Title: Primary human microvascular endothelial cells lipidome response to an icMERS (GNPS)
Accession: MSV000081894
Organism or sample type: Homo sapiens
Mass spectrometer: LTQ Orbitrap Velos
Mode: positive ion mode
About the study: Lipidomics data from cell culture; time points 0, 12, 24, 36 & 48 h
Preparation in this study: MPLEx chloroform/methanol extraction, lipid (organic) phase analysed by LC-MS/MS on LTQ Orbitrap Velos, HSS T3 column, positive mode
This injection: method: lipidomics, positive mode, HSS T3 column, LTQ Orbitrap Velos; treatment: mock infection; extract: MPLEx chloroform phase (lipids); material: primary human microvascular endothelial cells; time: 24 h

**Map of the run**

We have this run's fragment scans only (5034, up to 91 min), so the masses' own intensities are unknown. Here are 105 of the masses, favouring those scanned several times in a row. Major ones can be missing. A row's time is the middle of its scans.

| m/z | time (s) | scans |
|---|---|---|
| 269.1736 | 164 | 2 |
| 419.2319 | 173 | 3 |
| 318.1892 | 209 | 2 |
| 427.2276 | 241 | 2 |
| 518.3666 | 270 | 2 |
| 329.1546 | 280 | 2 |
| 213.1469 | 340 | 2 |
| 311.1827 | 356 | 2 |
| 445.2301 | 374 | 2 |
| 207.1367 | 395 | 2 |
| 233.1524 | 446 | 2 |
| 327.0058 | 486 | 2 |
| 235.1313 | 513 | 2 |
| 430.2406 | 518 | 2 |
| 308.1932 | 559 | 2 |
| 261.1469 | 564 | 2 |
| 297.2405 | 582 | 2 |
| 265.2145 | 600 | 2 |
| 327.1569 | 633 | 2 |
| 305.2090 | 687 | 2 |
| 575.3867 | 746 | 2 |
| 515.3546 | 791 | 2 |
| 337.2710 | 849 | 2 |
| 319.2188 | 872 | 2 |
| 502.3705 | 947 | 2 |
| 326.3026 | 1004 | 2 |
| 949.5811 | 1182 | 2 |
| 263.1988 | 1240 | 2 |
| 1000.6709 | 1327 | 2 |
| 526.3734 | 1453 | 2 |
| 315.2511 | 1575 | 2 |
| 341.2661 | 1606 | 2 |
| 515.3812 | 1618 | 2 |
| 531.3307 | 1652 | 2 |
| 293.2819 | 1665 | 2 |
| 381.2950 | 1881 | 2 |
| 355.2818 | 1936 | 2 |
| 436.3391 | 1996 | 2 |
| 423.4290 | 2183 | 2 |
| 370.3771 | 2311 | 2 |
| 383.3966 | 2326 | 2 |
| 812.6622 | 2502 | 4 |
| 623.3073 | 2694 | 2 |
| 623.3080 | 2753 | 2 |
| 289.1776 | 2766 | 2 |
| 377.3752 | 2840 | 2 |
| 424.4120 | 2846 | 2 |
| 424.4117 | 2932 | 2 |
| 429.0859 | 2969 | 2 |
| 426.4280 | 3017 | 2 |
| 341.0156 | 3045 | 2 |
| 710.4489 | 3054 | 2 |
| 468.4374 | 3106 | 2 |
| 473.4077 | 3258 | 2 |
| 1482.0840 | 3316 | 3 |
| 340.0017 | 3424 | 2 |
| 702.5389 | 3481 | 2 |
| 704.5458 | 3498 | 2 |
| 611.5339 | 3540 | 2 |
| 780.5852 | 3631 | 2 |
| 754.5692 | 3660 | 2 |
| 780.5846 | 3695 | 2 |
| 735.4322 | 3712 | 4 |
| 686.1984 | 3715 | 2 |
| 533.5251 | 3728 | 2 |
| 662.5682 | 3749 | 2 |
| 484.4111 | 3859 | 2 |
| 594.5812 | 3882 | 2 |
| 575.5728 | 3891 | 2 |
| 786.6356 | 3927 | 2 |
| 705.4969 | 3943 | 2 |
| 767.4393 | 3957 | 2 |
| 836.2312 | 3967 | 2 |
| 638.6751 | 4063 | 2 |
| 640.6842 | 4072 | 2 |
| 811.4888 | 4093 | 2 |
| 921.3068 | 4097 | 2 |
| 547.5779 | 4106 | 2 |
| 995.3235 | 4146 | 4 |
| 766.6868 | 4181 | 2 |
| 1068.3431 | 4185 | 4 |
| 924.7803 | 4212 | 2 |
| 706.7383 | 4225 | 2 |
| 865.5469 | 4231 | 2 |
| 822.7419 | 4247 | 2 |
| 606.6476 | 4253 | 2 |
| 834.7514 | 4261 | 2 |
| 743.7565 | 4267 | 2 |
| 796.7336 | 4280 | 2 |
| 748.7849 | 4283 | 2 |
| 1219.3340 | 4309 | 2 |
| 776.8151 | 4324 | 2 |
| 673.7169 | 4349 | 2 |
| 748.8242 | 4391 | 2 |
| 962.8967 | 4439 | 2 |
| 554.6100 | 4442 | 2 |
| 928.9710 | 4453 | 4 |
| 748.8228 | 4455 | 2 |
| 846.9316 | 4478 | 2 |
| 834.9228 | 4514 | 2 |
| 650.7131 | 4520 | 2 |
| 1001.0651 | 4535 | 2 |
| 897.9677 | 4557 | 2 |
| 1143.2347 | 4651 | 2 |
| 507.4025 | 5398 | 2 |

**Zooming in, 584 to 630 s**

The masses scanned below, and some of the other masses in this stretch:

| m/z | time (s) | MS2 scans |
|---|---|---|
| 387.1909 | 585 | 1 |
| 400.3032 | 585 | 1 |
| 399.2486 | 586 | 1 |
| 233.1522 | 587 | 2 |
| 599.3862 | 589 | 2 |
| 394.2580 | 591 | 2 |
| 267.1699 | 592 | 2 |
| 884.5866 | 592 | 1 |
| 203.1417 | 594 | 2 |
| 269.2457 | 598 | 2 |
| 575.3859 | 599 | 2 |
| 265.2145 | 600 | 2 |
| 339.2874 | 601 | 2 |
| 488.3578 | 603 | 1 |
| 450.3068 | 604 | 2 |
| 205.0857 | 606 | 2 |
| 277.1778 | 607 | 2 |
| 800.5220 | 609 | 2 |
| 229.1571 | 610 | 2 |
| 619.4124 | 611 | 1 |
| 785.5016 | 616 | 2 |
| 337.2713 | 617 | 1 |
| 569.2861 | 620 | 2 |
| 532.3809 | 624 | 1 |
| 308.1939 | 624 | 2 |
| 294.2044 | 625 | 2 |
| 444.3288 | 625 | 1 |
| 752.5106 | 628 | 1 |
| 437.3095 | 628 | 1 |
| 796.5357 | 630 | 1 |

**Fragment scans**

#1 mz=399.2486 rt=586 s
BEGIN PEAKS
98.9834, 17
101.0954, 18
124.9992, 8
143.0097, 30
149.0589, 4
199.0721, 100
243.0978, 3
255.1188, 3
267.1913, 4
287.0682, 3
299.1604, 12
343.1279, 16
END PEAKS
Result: Likely Tri(butoxyethyl)phosphate, CCCCOCCOP(=O)(OCCOCCCC)OCCOCCCC (C18H39O7P, [M+H]+). Estimated probability 0.89.
Chance of each structure for C18H39O7P [M+H]+:
0.89 Tri(butoxyethyl)phosphate, CCCCOCCOP(=O)(OCCOCCCC)OCCOCCCC
0.11 none of these
Peak formulas, by exact mass:
299.1604 C12H28O6P+ (*OP(=O)(OCCOCCCC)OCCOCCCC)
199.0721 C6H16O5P+
149.0589 C9H9O2+
143.0097 C2H8O5P+
124.9992 C2H6O4P+
101.0954 C6H13O+ (*CCOCCCC)
98.9834 H4O4P+

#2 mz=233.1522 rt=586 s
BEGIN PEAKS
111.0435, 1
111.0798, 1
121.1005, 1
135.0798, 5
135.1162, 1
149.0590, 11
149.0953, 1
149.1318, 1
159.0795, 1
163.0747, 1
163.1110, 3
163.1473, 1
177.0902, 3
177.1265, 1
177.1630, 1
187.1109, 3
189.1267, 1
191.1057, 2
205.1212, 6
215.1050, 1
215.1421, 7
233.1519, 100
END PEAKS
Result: Composition C15H21O2+; not identified further. Estimated probability 1.00.
Peak formulas, by exact mass:
233.1519 C15H21O2+ (precursor)
215.1421 C15H19O+ loss of H2O
205.1212 C13H17O2+ loss of C2H4
191.1057 C12H15O2+ loss of C3H6
189.1267 C13H17O+ loss of C2H4O
187.1109 C13H15O+ loss of C2H6O
177.1630 C13H21+ loss of C2O2
177.1265 C12H17O+ loss of C3H4O
177.0902 C11H13O2+ loss of C4H8
163.1473 C12H19+ loss of C3H2O2
163.1110 C11H15O+ loss of C4H6O
163.0747 C10H11O2+ loss of C5H10
159.0795 C11H11O+ loss of C4H10O
149.1318 C11H17+ loss of C4H4O2
149.0953 C10H13O+ loss of C5H8O
149.0590 C9H9O2+ loss of C6H12
135.1162 C10H15+ loss of C5H6O2
135.0798 C9H11O+ loss of C6H10O
121.1005 C9H13+
111.0798 C7H11O+
111.0435 C6H7O2+

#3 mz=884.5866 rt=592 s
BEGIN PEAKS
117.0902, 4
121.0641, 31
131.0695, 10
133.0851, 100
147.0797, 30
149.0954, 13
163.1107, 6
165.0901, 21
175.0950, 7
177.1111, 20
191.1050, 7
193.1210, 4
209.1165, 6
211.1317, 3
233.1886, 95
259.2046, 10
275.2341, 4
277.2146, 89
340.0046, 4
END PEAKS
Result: Ion C44H86NO16+, likely [M+NH4]+ of C44H82O16; structure open. Estimated probability 0.72.
Chance of each structure for C44H82O16 [M+NH4]+:
0.24 CC(C)(C)CC(C)(C)c1ccc(OCCOCCOCCOCCOCCOCCOCCOCCOCCOCCOCCOCCOCCOCCOCCO)cc1
0.12 CCCCCCCCc1ccc(OCCOCCOCCOCCOCCOCCOCCOCCOCCOCCOCCOCCOCCOCCOCCO)cc1
0.64 none of these
Peak formulas, by exact mass:
277.2146 C18H29O2+
259.2046 C18H27O+
233.1886 C16H25O+
209.1165 C12H17O3+
191.1050 C12H15O2+
177.1111 C8H17O4+
175.0950 C8H15O4+
165.0901 C10H13O2+
163.1107 C11H15O+
149.0954 C10H13O+
147.0797 C10H11O+
133.0851 C6H13O3+
131.0695 C6H11O3+
121.0641 C8H9O+
117.0902 C6H13O2+

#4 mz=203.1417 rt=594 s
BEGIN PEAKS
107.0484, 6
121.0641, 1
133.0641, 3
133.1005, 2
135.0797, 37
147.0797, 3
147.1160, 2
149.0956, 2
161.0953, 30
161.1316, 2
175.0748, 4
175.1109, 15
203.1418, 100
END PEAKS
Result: Composition C14H19O+; not identified further. Estimated probability 0.99.
Peak formulas, by exact mass:
203.1418 C14H19O+ (precursor)
175.1109 C12H15O+ loss of C2H4
161.1316 C12H17+ loss of C2H2O
161.0953 C11H13O+ loss of C3H6
149.0956 C10H13O+ loss of C4H6
147.1160 C11H15+ loss of C3H4O
147.0797 C10H11O+ loss of C4H8
135.0797 C9H11O+ loss of C5H8
133.1005 C10H13+ loss of C4H6O
133.0641 C9H9O+ loss of C5H10
107.0484 C7H7O+ loss of C7H12

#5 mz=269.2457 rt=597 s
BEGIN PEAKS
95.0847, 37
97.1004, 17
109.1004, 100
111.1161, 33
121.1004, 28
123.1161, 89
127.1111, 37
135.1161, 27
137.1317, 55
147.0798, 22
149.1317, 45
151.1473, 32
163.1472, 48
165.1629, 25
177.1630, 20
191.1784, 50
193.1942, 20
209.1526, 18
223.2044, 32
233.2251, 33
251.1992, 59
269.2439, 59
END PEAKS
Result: Mass differences fit 2 H2O to 233.2251, C2H6O to 223.2044. By mass alone: 165.1629 C12H21+, 151.1473 C11H19+, 137.1317 C10H17+, 127.1111 C8H15O+, 123.1161 C9H15+, 111.1161 C8H15+, 109.1004 C8H13+, 97.1004 C7H13+, 95.0847 C7H11+. Formula: undetermined. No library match.

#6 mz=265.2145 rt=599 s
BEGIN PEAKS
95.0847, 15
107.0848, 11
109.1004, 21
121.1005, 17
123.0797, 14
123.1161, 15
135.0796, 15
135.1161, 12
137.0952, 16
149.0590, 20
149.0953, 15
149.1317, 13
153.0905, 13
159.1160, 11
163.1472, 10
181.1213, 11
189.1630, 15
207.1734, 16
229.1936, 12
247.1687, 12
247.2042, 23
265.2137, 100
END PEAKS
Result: Composition C17H29O2+; not identified further. Estimated probability 0.99.
Peak formulas, by exact mass:
265.2137 C17H29O2+ (precursor)
247.2042 C17H27O+ loss of H2O
229.1936 C17H25+ loss of 2 H2O
207.1734 C14H23O+ loss of C3H6O
189.1630 C14H21+ loss of C3H8O2
181.1213 C11H17O2+ loss of C6H12
163.1472 C12H19+
153.0905 C9H13O2+
149.1317 C11H17+
149.0953 C10H13O+
137.0952 C9H13O+
135.1161 C10H15+
135.0796 C9H11O+
123.1161 C9H15+
123.0797 C8H11O+
121.1005 C9H13+
109.1004 C8H13+
107.0848 C8H11+
95.0847 C7H11+

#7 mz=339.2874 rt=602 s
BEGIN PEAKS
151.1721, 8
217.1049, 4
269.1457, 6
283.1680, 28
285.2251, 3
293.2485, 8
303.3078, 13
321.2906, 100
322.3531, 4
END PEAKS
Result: Composition C21H39O3+; not identified further. A better scan would help confirm this. Some main peaks are unassigned, so the spectrum may be mixed.

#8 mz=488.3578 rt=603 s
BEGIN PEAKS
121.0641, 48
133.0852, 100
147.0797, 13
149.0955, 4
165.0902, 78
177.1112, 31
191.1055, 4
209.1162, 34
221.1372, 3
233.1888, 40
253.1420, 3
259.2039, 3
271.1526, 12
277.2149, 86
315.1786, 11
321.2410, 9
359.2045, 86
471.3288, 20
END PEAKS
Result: Likely CC(C)(C)CC(C)(C)c1ccc(OCCOCCOCCOCCOCCOCCO)cc1 (C26H46O7, [M+NH4]+). Estimated probability 0.73.
Chance of each structure for C26H46O7 [M+NH4]+:
0.73 CC(C)(C)CC(C)(C)c1ccc(OCCOCCOCCOCCOCCOCCO)cc1
0.27 none of these
Peak formulas, by exact mass:
471.3288 C26H47O7+ loss of NH3
359.2045 C18H31O7+ (*c1ccc(OCCOCCOCCOCCOCCOCCO)cc1)
315.1786 C16H27O6+
271.1526 C14H23O5+
233.1888 C16H25O+ (*CCOc1ccc(C(C)(C)CC(C)(C)C)cc1)
209.1162 C12H17O3+
191.1055 C12H15O2+
165.0902 C10H13O2+
147.0797 C10H11O+
121.0641 C8H9O+

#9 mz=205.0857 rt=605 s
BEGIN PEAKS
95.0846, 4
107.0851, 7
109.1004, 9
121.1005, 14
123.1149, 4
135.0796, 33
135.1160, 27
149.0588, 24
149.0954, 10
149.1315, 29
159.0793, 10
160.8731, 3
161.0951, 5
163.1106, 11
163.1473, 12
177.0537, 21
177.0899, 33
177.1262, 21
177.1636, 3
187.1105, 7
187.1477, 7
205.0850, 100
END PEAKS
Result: Ion formula probably C12H13O3+. Estimated probability 0.62.
Chance of each structure for C12H14O4 [M+H-H2O]+:
0.17 4-(4-ethoxyphenyl)-4-oxobutanoic acid, CCOc1ccc(C(=O)CCC(=O)O)cc1
0.83 none of these
Peak formulas, by exact mass:
205.0850 C12H13O3+ (precursor)
177.0899 C11H13O2+ loss of CO
177.0537 C10H9O3+ loss of C2H4
161.0951 C11H13O+ loss of CO2
159.0793 C11H11O+ loss of CH2O2
149.0954 C10H13O+ loss of C2O2
149.0588 C9H9O2+ loss of C3H4O
135.0796 C9H11O+ loss of C3H2O2
121.1005 C9H13+ loss of C3O3
107.0851 C8H11+ loss of C4H2O3

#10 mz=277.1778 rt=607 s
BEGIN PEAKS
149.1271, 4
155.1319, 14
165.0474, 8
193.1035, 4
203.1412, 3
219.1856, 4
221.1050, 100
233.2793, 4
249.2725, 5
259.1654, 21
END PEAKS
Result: Ion formula probably C17H25O3+. This ion alone may not settle the call. Some main peaks are unassigned, so the spectrum may be mixed.

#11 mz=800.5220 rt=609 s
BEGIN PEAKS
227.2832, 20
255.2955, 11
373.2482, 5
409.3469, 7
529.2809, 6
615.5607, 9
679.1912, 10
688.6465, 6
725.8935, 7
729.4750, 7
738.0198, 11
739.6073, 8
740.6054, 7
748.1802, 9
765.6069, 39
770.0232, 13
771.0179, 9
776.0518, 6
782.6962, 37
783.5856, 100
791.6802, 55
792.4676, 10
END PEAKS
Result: Ion formula probably C42H70N7O8+. This ion alone may not settle the call. Some main peaks are unassigned, so the spectrum may be mixed.

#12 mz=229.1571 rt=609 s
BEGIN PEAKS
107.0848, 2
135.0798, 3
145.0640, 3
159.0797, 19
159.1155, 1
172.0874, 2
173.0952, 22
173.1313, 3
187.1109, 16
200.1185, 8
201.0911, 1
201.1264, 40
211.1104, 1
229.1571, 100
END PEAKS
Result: Composition C16H21O+; not identified further. Estimated probability 0.99.
Peak formulas, by exact mass:
229.1571 C16H21O+ (precursor)
201.1264 C14H17O+ loss of C2H4
200.1185 C14H16O+•
187.1109 C13H15O+ loss of C3H6
173.1313 C13H17+ loss of C3H4O
173.0952 C12H13O+ loss of C4H8
159.0797 C11H11O+ loss of C5H10
145.0640 C10H9O+ loss of C6H12
135.0798 C9H11O+ loss of C7H10

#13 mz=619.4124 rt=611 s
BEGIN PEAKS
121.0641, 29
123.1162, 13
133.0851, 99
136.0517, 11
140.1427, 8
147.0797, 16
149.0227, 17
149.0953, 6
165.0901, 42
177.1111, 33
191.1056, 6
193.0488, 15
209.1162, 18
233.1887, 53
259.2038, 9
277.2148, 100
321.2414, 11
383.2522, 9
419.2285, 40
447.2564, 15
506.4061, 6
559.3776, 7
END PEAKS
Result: By mass alone: 149.0953 C10H13O+, 140.1427 C9H18N+, 133.0851 C6H13O3+, 123.1162 C9H15+, 121.0641 C8H9O+. Often a marker: 133.0851 (polyethylene glycol unit); isomers are possible. Candidate ion formulas, none certain: C31H59N2O10+, score 0.42. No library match.

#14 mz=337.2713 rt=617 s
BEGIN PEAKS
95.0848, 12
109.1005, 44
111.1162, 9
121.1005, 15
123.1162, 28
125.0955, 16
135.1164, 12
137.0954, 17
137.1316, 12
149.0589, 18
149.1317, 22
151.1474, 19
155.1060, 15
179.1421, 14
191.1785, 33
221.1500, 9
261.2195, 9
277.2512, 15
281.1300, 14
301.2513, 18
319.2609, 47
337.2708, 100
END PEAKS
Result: Composition C21H37O3+; not identified further. Estimated probability 0.99.
Peak formulas, by exact mass:
337.2708 C21H37O3+ (precursor)
319.2609 C21H35O2+ loss of H2O
301.2513 C21H33O+ loss of 2 H2O
277.2512 C19H33O+ loss of C2H4O2
261.2195 C18H29O+ loss of C3H8O2
191.1785 C14H23+
179.1421 C12H19O+
155.1060 C9H15O2+
151.1474 C11H19+
149.1317 C11H17+
149.0589 C9H9O2+
137.1316 C10H17+
137.0954 C9H13O+
135.1164 C10H15+
125.0955 C8H13O+
123.1162 C9H15+
121.1005 C9H13+
111.1162 C8H15+
109.1005 C8H13+
95.0848 C7H11+

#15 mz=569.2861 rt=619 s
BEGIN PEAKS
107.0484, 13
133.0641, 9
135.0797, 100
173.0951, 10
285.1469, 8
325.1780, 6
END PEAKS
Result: [M+H]+ of C36H40O6; a weak lead is CC(C)(c1ccc(O)cc1)c1ccc(OCC(O)COc2ccc(C(C)(C)c3ccc(OCC4CO4)cc3)cc2)cc1 or something close to it. Estimated probability 0.51.
Peak formulas, by exact mass:
325.1780 C21H25O3+
285.1469 C18H21O3+
173.0951 C12H13O+
135.0797 C9H11O+
133.0641 C9H9O+
107.0484 C7H7O+

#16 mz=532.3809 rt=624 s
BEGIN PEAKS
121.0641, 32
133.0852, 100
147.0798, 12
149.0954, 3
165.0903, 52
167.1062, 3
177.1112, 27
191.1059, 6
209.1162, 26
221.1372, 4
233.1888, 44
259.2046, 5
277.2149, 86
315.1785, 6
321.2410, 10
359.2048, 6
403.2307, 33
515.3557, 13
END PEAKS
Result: Likely CC(C)(C)CC(C)(C)c1ccc(OCCOCCOCCOCCOCCOCCOCCO)cc1 (C28H50O8, [M+NH4]+). Estimated probability 0.74.
Chance of each structure for C28H50O8 [M+NH4]+:
0.74 CC(C)(C)CC(C)(C)c1ccc(OCCOCCOCCOCCOCCOCCOCCO)cc1
0.26 none of these
Peak formulas, by exact mass:
515.3557 C28H51O8+ loss of NH3
403.2307 C20H35O8+ (*c1ccc(OCCOCCOCCOCCOCCOCCOCCO)cc1)
359.2048 C18H31O7+
315.1785 C16H27O6+
277.2149 C18H29O2+ (*CCOCCOc1ccc(C(C)(C)CC(C)(C)C)cc1)
259.2046 C18H27O+
233.1888 C16H25O+ (*CCOc1ccc(C(C)(C)CC(C)(C)C)cc1)
209.1162 C12H17O3+
191.1059 C12H15O2+
165.0903 C10H13O2+
147.0798 C10H11O+
121.0641 C8H9O+

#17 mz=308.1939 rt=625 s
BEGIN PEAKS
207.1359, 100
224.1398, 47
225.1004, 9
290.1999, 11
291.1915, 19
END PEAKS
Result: Ion C16H26N3O3+, likely [M+H]+ of C16H25N3O3; structure open. A better scan would help confirm this. Estimated probability 0.91.
Peak formulas, by exact mass:
291.1915 C16H25N3O2+•
224.1398 C13H20O3+•
207.1359 C13H19O2+

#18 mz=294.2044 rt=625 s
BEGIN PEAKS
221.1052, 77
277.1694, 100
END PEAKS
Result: Ion formula probably C17H28NO3+.

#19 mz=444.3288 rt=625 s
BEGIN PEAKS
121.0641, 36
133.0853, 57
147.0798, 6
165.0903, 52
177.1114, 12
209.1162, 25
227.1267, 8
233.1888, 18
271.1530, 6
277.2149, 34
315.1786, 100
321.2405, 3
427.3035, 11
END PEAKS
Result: Likely CC(C)(C)CC(C)(C)c1ccc(OCCOCCOCCOCCOCCO)cc1 (C24H42O6, [M+NH4]+). Estimated probability 0.71. Class: Benzene and substituted derivatives.
Chance of each structure for C24H42O6 [M+NH4]+:
0.71 CC(C)(C)CC(C)(C)c1ccc(OCCOCCOCCOCCOCCO)cc1
0.04 CCCCCC(C)(C)c1ccc(OCCOCCOCCOCCOCCO)cc1
0.25 none of these
Peak formulas, by exact mass:
427.3035 C24H43O6+ loss of NH3
315.1786 C16H27O6+ (*c1ccc(OCCOCCOCCOCCOCCO)cc1)
271.1530 C14H23O5+
233.1888 C16H25O+ (*CCOc1ccc(C(C)(C)CC(C)(C)C)cc1)
227.1267 C12H19O4+
209.1162 C12H17O3+
165.0903 C10H13O2+
147.0798 C10H11O+
121.0641 C8H9O+

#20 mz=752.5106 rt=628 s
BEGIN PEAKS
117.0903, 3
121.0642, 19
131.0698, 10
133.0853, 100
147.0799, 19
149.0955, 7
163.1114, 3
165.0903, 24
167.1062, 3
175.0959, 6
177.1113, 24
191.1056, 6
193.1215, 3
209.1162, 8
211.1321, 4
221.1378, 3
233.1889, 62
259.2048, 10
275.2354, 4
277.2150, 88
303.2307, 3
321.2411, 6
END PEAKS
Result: [M+NH4]+ of C38H70O13; a weak lead is CC(C)(C)CC(C)(C)c1ccc(OCCOCCOCCOCCOCCOCCOCCOCCOCCOCCOCCOCCO)cc1 or something close to it. Estimated probability 0.51.
Chance of each structure for C38H70O13 [M+NH4]+:
0.25 CC(C)(C)CC(C)(C)c1ccc(OCCOCCOCCOCCOCCOCCOCCOCCOCCOCCOCCOCCO)cc1
0.17 CCCCCCCCc1ccc(OCCOCCOCCOCCOCCOCCOCCOCCOCCOCCOCCOCCO)cc1
0.58 none of these
Peak formulas, by exact mass:
321.2411 C20H33O3+
277.2150 C18H29O2+
275.2354 C19H31O+
259.2048 C18H27O+
233.1889 C16H25O+
211.1321 C12H19O3+
209.1162 C12H17O3+
191.1056 C12H15O2+
177.1113 C8H17O4+
175.0959 C8H15O4+
165.0903 C10H13O2+
149.0955 C10H13O+
147.0799 C10H11O+
133.0853 C6H13O3+
131.0698 C6H11O3+
121.0642 C8H9O+

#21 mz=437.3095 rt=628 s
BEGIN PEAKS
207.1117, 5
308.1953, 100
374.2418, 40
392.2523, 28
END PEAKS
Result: Mass differences fit C2H7N to 392.2523. Candidate ion formulas, none certain: C23H41N4O4+, score 0.76. If right, neutral C23H40N4O4, [M+H]+. Assuming C23H41N4O4+: fragments: 392.2523 C21H34N3O4+, 374.2418 C21H32N3O3+, 308.1953 C16H26N3O3+, 207.1117 C11H15N2O2+. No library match.

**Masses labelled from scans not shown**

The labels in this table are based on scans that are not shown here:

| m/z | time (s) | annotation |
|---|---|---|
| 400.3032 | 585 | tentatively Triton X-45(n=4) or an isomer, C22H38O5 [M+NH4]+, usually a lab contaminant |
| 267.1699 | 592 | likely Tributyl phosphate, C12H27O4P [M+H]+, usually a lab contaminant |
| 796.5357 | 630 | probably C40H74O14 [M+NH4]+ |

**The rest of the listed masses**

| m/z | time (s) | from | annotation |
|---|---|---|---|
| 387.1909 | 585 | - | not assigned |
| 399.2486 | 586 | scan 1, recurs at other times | likely Tri(butoxyethyl)phosphate, C18H39O7P [M+H]+, usually a lab contaminant (perhaps background, or a peak's tail) |
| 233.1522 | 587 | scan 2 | C15H21O2+ |
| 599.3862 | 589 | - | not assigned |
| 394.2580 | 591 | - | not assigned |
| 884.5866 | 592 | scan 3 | probably C44H82O16 [M+NH4]+ |
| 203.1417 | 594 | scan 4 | C14H19O+ |
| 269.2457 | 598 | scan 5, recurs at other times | not assigned (perhaps background, or a peak's tail) |
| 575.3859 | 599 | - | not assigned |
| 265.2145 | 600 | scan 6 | C17H29O2+ |
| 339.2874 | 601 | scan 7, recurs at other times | probably C21H39O3+ (the spectrum may be mixed) (perhaps background, or a peak's tail) |
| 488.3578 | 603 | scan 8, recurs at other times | likely CC(C)(C)CC(C)(C)c1ccc(OCCOCCOCCOCCOCCOCCO)cc1, C26H46O7 [M+NH4]+, usually a lab contaminant (perhaps background, or a peak's tail) |
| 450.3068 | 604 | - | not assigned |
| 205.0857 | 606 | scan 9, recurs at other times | tentatively C12H13O3+ (perhaps background, or a peak's tail) |
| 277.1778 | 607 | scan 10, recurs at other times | tentatively C17H25O3+ (the spectrum may be mixed) (perhaps background, or a peak's tail) |
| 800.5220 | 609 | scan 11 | tentatively C42H70N7O8+ (the spectrum may be mixed) |
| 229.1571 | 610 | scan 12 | C16H21O+ |
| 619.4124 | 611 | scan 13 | not assigned |
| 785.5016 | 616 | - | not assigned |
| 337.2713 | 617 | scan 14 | C21H37O3+ |
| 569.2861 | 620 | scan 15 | tentatively CC(C)(c1ccc(O)cc1)c1ccc(OCC(O)COc2ccc(C(C)(C)c3ccc(OCC4CO4)cc3)cc2)cc1 or an isomer, C36H40O6 [M+H]+, usually a lab contaminant |
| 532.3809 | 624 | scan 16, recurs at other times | likely CC(C)(C)CC(C)(C)c1ccc(OCCOCCOCCOCCOCCOCCOCCO)cc1, C28H50O8 [M+NH4]+, usually a lab contaminant (perhaps background, or a peak's tail) |
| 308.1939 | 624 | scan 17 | probably C16H25N3O3 [M+H]+ |
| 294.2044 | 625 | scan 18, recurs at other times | tentatively C17H28NO3+ (perhaps background, or a peak's tail) |
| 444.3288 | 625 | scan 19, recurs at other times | likely CC(C)(C)CC(C)(C)c1ccc(OCCOCCOCCOCCOCCO)cc1, C24H42O6 [M+NH4]+, usually a lab contaminant (perhaps background, or a peak's tail) |
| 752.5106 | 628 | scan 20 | tentatively CC(C)(C)CC(C)(C)c1ccc(OCCOCCOCCOCCOCCOCCOCCOCCOCCOCCOCCOCCO)cc1 or an isomer, C38H70O13 [M+NH4]+, usually a lab contaminant |
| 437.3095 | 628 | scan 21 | not assigned |